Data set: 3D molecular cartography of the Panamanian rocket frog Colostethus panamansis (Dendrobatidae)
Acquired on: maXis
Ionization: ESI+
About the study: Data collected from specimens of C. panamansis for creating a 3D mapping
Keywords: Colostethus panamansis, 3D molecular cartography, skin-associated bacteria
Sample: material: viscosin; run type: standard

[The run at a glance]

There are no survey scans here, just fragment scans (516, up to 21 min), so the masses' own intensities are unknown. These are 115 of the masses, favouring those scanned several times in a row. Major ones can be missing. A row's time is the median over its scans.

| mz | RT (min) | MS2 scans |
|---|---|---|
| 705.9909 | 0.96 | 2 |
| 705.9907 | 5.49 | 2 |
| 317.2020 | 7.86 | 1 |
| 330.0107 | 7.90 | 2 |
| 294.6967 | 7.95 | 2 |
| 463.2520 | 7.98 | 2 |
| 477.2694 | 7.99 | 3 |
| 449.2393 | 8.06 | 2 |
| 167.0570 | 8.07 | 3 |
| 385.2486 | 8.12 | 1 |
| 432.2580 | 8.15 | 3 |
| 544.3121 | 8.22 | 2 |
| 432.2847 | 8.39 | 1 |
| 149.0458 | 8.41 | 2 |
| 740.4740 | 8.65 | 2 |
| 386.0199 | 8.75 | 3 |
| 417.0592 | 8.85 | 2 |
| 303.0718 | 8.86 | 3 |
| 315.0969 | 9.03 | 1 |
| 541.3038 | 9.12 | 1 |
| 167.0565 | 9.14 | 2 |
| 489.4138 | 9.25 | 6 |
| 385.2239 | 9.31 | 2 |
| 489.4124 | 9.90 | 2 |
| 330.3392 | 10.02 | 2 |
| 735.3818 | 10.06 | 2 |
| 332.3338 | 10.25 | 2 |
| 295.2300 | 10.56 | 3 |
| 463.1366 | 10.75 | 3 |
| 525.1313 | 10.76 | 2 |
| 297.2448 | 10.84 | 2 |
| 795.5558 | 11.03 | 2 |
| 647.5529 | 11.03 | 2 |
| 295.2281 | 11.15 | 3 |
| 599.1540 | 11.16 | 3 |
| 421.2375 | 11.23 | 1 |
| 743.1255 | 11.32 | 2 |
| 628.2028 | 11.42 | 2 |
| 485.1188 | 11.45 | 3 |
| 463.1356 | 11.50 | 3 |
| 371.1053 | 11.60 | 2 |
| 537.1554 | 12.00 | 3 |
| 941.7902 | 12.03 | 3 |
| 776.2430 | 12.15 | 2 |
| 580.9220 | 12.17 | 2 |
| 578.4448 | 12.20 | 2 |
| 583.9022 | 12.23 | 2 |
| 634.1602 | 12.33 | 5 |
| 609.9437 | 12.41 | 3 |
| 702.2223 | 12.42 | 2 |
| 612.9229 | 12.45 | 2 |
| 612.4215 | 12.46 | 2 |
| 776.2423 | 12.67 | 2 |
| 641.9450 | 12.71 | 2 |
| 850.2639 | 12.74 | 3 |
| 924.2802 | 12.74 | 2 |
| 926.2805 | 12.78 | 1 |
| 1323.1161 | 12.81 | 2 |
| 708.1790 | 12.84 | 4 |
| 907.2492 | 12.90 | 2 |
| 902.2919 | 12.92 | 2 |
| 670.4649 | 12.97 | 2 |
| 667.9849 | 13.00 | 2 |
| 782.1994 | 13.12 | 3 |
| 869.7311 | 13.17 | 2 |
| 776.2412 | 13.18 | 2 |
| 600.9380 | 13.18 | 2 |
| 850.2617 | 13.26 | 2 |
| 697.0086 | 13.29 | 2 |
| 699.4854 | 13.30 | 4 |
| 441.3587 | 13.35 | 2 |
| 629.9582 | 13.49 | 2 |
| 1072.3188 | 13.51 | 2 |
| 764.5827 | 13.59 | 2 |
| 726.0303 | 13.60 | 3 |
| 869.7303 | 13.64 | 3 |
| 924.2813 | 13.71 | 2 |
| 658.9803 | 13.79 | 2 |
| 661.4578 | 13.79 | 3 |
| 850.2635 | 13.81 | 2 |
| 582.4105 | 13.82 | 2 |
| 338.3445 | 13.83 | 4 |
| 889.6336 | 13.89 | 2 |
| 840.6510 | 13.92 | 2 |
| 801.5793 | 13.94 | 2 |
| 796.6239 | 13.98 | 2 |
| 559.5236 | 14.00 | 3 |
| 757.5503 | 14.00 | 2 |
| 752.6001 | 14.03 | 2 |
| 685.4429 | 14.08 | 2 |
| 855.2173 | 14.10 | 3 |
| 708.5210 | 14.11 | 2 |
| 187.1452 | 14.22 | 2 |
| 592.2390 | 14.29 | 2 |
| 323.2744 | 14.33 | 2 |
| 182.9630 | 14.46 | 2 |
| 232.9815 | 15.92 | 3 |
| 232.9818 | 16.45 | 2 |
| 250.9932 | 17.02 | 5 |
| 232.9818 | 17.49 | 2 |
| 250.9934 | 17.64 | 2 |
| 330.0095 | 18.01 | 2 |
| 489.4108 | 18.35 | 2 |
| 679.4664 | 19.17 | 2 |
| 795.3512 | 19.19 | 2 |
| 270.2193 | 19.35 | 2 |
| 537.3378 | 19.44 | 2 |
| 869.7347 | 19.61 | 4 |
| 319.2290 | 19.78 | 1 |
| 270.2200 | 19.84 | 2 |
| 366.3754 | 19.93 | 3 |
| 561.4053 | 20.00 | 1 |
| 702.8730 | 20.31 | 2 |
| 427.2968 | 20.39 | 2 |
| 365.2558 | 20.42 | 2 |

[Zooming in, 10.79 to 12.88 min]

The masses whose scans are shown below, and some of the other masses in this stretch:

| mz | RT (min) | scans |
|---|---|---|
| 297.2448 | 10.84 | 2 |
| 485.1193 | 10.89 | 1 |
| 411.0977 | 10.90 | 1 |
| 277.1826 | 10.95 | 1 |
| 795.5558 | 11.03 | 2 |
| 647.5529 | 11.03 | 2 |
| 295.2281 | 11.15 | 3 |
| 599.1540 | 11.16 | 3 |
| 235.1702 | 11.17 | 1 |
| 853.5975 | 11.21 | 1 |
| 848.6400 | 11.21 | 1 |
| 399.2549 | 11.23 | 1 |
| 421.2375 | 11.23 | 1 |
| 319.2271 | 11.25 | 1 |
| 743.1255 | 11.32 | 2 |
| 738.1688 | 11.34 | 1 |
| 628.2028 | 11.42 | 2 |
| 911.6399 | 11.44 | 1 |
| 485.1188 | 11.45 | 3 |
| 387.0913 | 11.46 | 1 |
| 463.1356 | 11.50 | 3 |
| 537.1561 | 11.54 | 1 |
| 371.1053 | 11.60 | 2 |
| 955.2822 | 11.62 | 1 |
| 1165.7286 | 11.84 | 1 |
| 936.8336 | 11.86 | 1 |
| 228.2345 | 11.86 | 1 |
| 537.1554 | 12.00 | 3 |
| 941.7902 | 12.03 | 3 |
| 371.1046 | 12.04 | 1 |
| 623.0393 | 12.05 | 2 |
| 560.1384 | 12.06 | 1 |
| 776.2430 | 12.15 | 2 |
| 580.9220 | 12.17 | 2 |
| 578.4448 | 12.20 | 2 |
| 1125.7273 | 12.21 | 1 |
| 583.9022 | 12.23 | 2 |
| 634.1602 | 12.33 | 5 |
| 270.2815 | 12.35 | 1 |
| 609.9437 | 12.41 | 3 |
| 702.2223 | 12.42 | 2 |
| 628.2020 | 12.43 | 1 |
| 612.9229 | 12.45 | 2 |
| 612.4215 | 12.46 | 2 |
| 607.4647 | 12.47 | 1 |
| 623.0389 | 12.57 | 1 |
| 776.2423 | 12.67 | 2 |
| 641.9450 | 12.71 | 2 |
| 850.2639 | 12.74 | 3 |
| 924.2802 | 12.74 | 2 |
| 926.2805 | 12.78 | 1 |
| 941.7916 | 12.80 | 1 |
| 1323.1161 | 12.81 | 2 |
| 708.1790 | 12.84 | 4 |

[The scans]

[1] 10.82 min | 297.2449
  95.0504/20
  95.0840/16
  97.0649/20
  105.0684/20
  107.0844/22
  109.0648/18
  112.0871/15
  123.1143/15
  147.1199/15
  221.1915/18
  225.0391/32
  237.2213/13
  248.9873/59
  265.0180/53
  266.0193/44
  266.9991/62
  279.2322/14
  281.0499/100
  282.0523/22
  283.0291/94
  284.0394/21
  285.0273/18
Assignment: Mass differences fit H2O to 279.2322, C2H4O2 to 237.2213.

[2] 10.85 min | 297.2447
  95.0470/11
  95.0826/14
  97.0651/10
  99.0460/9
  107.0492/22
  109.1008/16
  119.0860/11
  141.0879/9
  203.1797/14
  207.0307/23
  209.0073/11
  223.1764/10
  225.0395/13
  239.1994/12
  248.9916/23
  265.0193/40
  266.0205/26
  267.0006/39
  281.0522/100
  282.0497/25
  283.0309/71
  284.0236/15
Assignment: Fragments with one fitting formula: 99.0460 C5H7O2+.

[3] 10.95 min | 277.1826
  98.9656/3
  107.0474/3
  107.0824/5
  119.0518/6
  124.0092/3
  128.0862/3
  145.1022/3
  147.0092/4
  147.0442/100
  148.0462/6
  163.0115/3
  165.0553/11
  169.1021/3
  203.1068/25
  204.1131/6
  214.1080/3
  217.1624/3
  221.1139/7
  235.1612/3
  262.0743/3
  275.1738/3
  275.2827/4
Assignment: Best ion formula, uncertain: C17H25O3+.
Assigned peaks: 147.0442: C9H7O2+; 165.0553: C9H9O3+; 203.1068: C13H15O2+ (loss of C4H10O)

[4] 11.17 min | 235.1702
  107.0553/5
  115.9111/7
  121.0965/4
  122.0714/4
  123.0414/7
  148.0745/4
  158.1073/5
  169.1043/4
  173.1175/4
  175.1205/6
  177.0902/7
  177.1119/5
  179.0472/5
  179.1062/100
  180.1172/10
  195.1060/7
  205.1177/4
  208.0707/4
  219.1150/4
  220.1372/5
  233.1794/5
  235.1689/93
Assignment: Formula candidates: C15H23O2+ 0.26. Mass differences fit C4H8 to 179.1062.

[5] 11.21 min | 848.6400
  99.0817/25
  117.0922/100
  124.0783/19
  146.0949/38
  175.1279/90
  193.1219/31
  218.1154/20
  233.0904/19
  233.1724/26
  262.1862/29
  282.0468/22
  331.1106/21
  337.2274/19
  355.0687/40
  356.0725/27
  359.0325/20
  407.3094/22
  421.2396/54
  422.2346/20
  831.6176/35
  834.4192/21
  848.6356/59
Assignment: Best ion formula, uncertain: C42H90NO15+. A better scan would help confirm this.
Assigned peaks: 99.0817: C6H11O+; 117.0922: C6H13O2+; 193.1219: C12H17O2+; 233.1724: C12H25O4+; 282.0468: C8H12NO10+; 848.6356: C42H90NO15+ precursor

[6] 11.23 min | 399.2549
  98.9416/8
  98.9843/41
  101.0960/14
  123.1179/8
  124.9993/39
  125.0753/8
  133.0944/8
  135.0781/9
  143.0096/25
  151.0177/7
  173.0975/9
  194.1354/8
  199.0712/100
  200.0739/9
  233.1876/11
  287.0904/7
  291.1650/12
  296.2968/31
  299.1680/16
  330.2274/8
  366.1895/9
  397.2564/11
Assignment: Tentatively Tri(butoxyethyl)phosphate, CCCCOCCOP(=O)(OCCOCCCC)OCCOCCCC (C18H39O7P, [M+H]+).
Chance of each structure for C18H39O7P [M+H]+: 0.64 Tri(butoxyethyl)phosphate, CCCCOCCOP(=O)(OCCOCCCC)OCCOCCCC; 0.06 tris[1-(2-methylpropoxy)ethyl] phosphate, CC(C)COC(C)OP(=O)(OC(C)OCC(C)C)OC(C)OCC(C)C; 0.30 not listed
Assigned peaks: 98.9843: H4O4P+; 101.0960: C6H13O+; 123.1179: C9H15+; 124.9993: C2H6O4P+; 143.0096: C2H8O5P+; 173.0975: C12H13O+; 199.0712: C6H16O5P+; 233.1876: C16H25O+

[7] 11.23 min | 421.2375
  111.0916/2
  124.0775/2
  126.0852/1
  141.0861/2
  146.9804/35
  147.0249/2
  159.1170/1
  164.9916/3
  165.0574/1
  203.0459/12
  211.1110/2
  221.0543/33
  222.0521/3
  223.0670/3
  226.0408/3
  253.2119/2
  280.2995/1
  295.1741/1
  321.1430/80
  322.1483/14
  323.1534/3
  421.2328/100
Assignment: Appears at about the same time as scan 6, and the two masses fit one molecule, C18H39O7P, as [M+H]+ there and [M+Na]+ here. Tentatively Tri(butoxyethyl)phosphate, CCCCOCCOP(=O)(OCCOCCCC)OCCOCCCC (C18H39O7P, [M+Na]+). A better scan would help confirm this.
Chance of each structure for C18H39O7P [M+Na]+: 0.55 Tri(butoxyethyl)phosphate, CCCCOCCOP(=O)(OCCOCCCC)OCCOCCCC; 0.45 not listed
Assigned peaks: 146.9804: C2H5NaO4P+; 164.9916: C2H7NaO5P+; 221.0543: C6H15NaO5P+; 321.1430: C12H27NaO6P+; 421.2328: C18H39NaO7P+ precursor

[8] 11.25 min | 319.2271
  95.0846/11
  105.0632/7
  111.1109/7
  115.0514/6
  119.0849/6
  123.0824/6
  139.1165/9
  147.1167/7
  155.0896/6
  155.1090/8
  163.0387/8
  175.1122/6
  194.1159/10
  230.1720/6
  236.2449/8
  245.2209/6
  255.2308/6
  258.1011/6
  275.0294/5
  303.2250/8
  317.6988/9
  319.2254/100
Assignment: Best ion formula, uncertain: C20H31O3+.

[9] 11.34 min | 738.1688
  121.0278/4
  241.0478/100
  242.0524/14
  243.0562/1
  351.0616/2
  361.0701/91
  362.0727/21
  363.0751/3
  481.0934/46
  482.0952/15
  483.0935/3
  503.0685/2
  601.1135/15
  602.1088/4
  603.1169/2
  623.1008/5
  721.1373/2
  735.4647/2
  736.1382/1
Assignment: Formula candidates: C35H32NO17+ 0.28.

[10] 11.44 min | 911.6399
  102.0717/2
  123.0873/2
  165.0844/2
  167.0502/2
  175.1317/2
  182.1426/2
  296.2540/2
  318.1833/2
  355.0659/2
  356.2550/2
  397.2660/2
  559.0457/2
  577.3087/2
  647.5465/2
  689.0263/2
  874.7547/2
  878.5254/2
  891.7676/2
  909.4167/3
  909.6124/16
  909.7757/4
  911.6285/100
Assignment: Best ion formula, uncertain: C45H92NaO16+. Another ion of the same compound would help confirm this.

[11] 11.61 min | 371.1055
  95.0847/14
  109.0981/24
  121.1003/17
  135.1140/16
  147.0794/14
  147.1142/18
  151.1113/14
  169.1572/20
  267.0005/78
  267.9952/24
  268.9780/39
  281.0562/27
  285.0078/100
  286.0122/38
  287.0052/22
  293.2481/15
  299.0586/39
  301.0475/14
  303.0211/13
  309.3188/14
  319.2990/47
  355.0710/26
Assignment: Unassigned.

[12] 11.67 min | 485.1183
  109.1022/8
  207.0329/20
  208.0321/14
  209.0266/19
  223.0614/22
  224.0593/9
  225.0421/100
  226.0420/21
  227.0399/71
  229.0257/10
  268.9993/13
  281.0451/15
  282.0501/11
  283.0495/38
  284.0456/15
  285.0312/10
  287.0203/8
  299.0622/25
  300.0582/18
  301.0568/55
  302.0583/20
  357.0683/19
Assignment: Reads as siloxane background ion.

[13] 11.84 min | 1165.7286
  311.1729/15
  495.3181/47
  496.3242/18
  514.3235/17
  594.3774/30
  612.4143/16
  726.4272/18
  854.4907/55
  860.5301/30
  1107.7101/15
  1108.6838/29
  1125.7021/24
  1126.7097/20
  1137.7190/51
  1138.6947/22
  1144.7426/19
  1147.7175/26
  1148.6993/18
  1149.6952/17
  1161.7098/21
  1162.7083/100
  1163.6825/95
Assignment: Mass differences fit NH3 to 1148.6993, H2O to 1147.7175.

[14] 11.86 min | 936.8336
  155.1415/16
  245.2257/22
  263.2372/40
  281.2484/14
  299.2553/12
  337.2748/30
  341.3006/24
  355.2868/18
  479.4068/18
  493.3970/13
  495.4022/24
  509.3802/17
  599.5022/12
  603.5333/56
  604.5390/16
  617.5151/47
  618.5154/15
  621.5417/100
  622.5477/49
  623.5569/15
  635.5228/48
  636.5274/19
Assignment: No annotation.

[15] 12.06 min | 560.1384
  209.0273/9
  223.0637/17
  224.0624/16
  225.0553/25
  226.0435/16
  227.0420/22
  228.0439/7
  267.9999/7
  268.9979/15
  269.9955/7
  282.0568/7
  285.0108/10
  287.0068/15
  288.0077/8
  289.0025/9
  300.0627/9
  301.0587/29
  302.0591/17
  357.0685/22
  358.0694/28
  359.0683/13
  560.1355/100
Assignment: Formula candidates: C26H26NO13+ 0.17.

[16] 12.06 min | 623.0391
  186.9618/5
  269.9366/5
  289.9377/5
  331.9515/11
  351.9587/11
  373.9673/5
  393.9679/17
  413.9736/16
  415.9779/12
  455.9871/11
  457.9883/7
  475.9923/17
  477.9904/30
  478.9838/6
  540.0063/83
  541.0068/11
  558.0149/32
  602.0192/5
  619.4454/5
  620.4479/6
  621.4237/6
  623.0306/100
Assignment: Reads as inorganic or metal-containing ion. A better scan would help confirm this.

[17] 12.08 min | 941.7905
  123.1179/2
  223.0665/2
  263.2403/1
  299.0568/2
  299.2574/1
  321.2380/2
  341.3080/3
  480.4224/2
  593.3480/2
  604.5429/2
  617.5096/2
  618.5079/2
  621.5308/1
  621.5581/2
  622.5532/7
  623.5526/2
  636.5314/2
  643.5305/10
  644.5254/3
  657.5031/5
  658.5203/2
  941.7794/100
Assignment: Fragments with one fitting formula: 123.1179 C9H15+.

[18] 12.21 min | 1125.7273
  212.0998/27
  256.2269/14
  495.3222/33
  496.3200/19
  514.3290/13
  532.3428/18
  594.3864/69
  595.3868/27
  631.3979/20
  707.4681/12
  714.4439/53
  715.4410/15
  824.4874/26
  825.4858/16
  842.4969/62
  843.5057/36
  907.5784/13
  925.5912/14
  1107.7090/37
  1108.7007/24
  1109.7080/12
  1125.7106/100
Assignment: Mass differences fit NH3 to 1108.7007, H2O to 1107.7090.

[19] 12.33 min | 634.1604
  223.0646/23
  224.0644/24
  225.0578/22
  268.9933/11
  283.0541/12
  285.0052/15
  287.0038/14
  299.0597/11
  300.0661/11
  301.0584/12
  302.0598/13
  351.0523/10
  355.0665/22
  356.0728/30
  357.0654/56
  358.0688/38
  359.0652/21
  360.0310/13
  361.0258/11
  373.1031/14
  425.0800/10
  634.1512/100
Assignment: Formula candidates: C25H32NO18+ 0.45.

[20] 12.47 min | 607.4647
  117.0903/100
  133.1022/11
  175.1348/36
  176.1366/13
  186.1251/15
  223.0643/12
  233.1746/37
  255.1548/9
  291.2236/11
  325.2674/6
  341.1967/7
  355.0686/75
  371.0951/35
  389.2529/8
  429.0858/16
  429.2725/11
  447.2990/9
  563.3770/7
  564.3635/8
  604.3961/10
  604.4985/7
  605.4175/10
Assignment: Reads as siloxane background ion. A better scan would help confirm this.

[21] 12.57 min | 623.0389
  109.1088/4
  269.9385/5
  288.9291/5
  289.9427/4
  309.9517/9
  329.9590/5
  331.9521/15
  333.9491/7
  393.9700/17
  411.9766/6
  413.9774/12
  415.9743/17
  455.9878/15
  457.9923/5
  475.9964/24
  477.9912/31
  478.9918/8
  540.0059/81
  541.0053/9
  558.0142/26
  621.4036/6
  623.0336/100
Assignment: Reads as inorganic or metal-containing ion. A better scan would help confirm this.

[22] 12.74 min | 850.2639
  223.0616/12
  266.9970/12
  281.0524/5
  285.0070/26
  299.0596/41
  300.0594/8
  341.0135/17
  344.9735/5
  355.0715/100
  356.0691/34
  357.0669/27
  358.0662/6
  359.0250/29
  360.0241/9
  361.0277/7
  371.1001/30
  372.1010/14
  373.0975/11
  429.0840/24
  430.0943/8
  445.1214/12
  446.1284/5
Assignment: Reads as siloxane background ion.

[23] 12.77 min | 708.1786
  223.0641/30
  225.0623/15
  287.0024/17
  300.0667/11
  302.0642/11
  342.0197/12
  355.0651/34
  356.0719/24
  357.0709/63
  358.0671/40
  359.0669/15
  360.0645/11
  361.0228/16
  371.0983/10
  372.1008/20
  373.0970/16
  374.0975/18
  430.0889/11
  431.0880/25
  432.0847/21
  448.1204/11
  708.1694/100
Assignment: Formula candidates: C31H34NO18+ 0.18.

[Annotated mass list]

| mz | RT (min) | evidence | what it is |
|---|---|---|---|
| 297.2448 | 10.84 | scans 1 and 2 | no label |
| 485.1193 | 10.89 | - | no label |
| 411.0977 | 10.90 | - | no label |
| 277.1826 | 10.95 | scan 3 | tentatively C17H25O3+ |
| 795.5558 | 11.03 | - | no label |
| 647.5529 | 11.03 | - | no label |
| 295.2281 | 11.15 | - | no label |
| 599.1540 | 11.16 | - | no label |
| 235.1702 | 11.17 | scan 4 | no label |
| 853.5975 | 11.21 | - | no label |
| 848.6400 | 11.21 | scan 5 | tentatively C42H90NO15+ |
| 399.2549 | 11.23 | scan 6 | tentatively Tri(butoxyethyl)phosphate, C18H39O7P [M+H]+, usually a lab contaminant |
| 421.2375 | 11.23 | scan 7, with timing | probably [M+Na]+ of the molecule that gives 399.2549 (tentatively Tri(butoxyethyl)phosphate), usually a lab contaminant |
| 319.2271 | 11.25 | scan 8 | tentatively C20H31O3+ |
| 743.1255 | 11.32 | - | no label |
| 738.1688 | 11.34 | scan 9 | no label |
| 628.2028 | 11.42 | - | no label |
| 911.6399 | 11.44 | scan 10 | tentatively C45H92NaO16+ |
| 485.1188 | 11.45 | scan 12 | probably a siloxane background ion |
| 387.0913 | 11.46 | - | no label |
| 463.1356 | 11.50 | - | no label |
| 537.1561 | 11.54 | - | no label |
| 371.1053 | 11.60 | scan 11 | no label |
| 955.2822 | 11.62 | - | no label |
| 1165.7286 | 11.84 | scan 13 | no label |
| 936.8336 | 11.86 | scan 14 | no label |
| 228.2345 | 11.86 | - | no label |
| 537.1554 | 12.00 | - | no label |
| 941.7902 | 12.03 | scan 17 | no label |
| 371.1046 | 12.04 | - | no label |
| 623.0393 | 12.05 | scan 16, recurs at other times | probably an inorganic or metal-containing ion (perhaps background, or a peak's tail) |
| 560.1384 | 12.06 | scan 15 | no label |
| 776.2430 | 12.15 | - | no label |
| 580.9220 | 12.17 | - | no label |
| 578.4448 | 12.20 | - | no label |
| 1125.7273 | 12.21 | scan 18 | no label |
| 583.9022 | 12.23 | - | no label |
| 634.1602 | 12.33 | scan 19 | no label |
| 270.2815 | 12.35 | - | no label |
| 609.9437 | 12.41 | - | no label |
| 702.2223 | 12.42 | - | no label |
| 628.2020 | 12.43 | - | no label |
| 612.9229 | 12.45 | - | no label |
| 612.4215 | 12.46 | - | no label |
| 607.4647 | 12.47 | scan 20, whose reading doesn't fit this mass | no label |
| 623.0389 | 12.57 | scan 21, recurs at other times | probably an inorganic or metal-containing ion (perhaps background, or a peak's tail) |
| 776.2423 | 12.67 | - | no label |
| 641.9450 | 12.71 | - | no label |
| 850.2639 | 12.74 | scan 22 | probably a siloxane background ion |
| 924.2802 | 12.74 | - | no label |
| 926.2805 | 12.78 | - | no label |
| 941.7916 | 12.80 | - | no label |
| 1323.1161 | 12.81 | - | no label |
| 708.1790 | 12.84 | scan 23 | no label |

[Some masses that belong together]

- At 11.23 min, 2 masses probably come from one molecule, tentatively Tri(butoxyethyl)phosphate (C18H39O7P), usually a lab contaminant: 399.2549 [M+H]+ and 421.2375 [M+Na]+.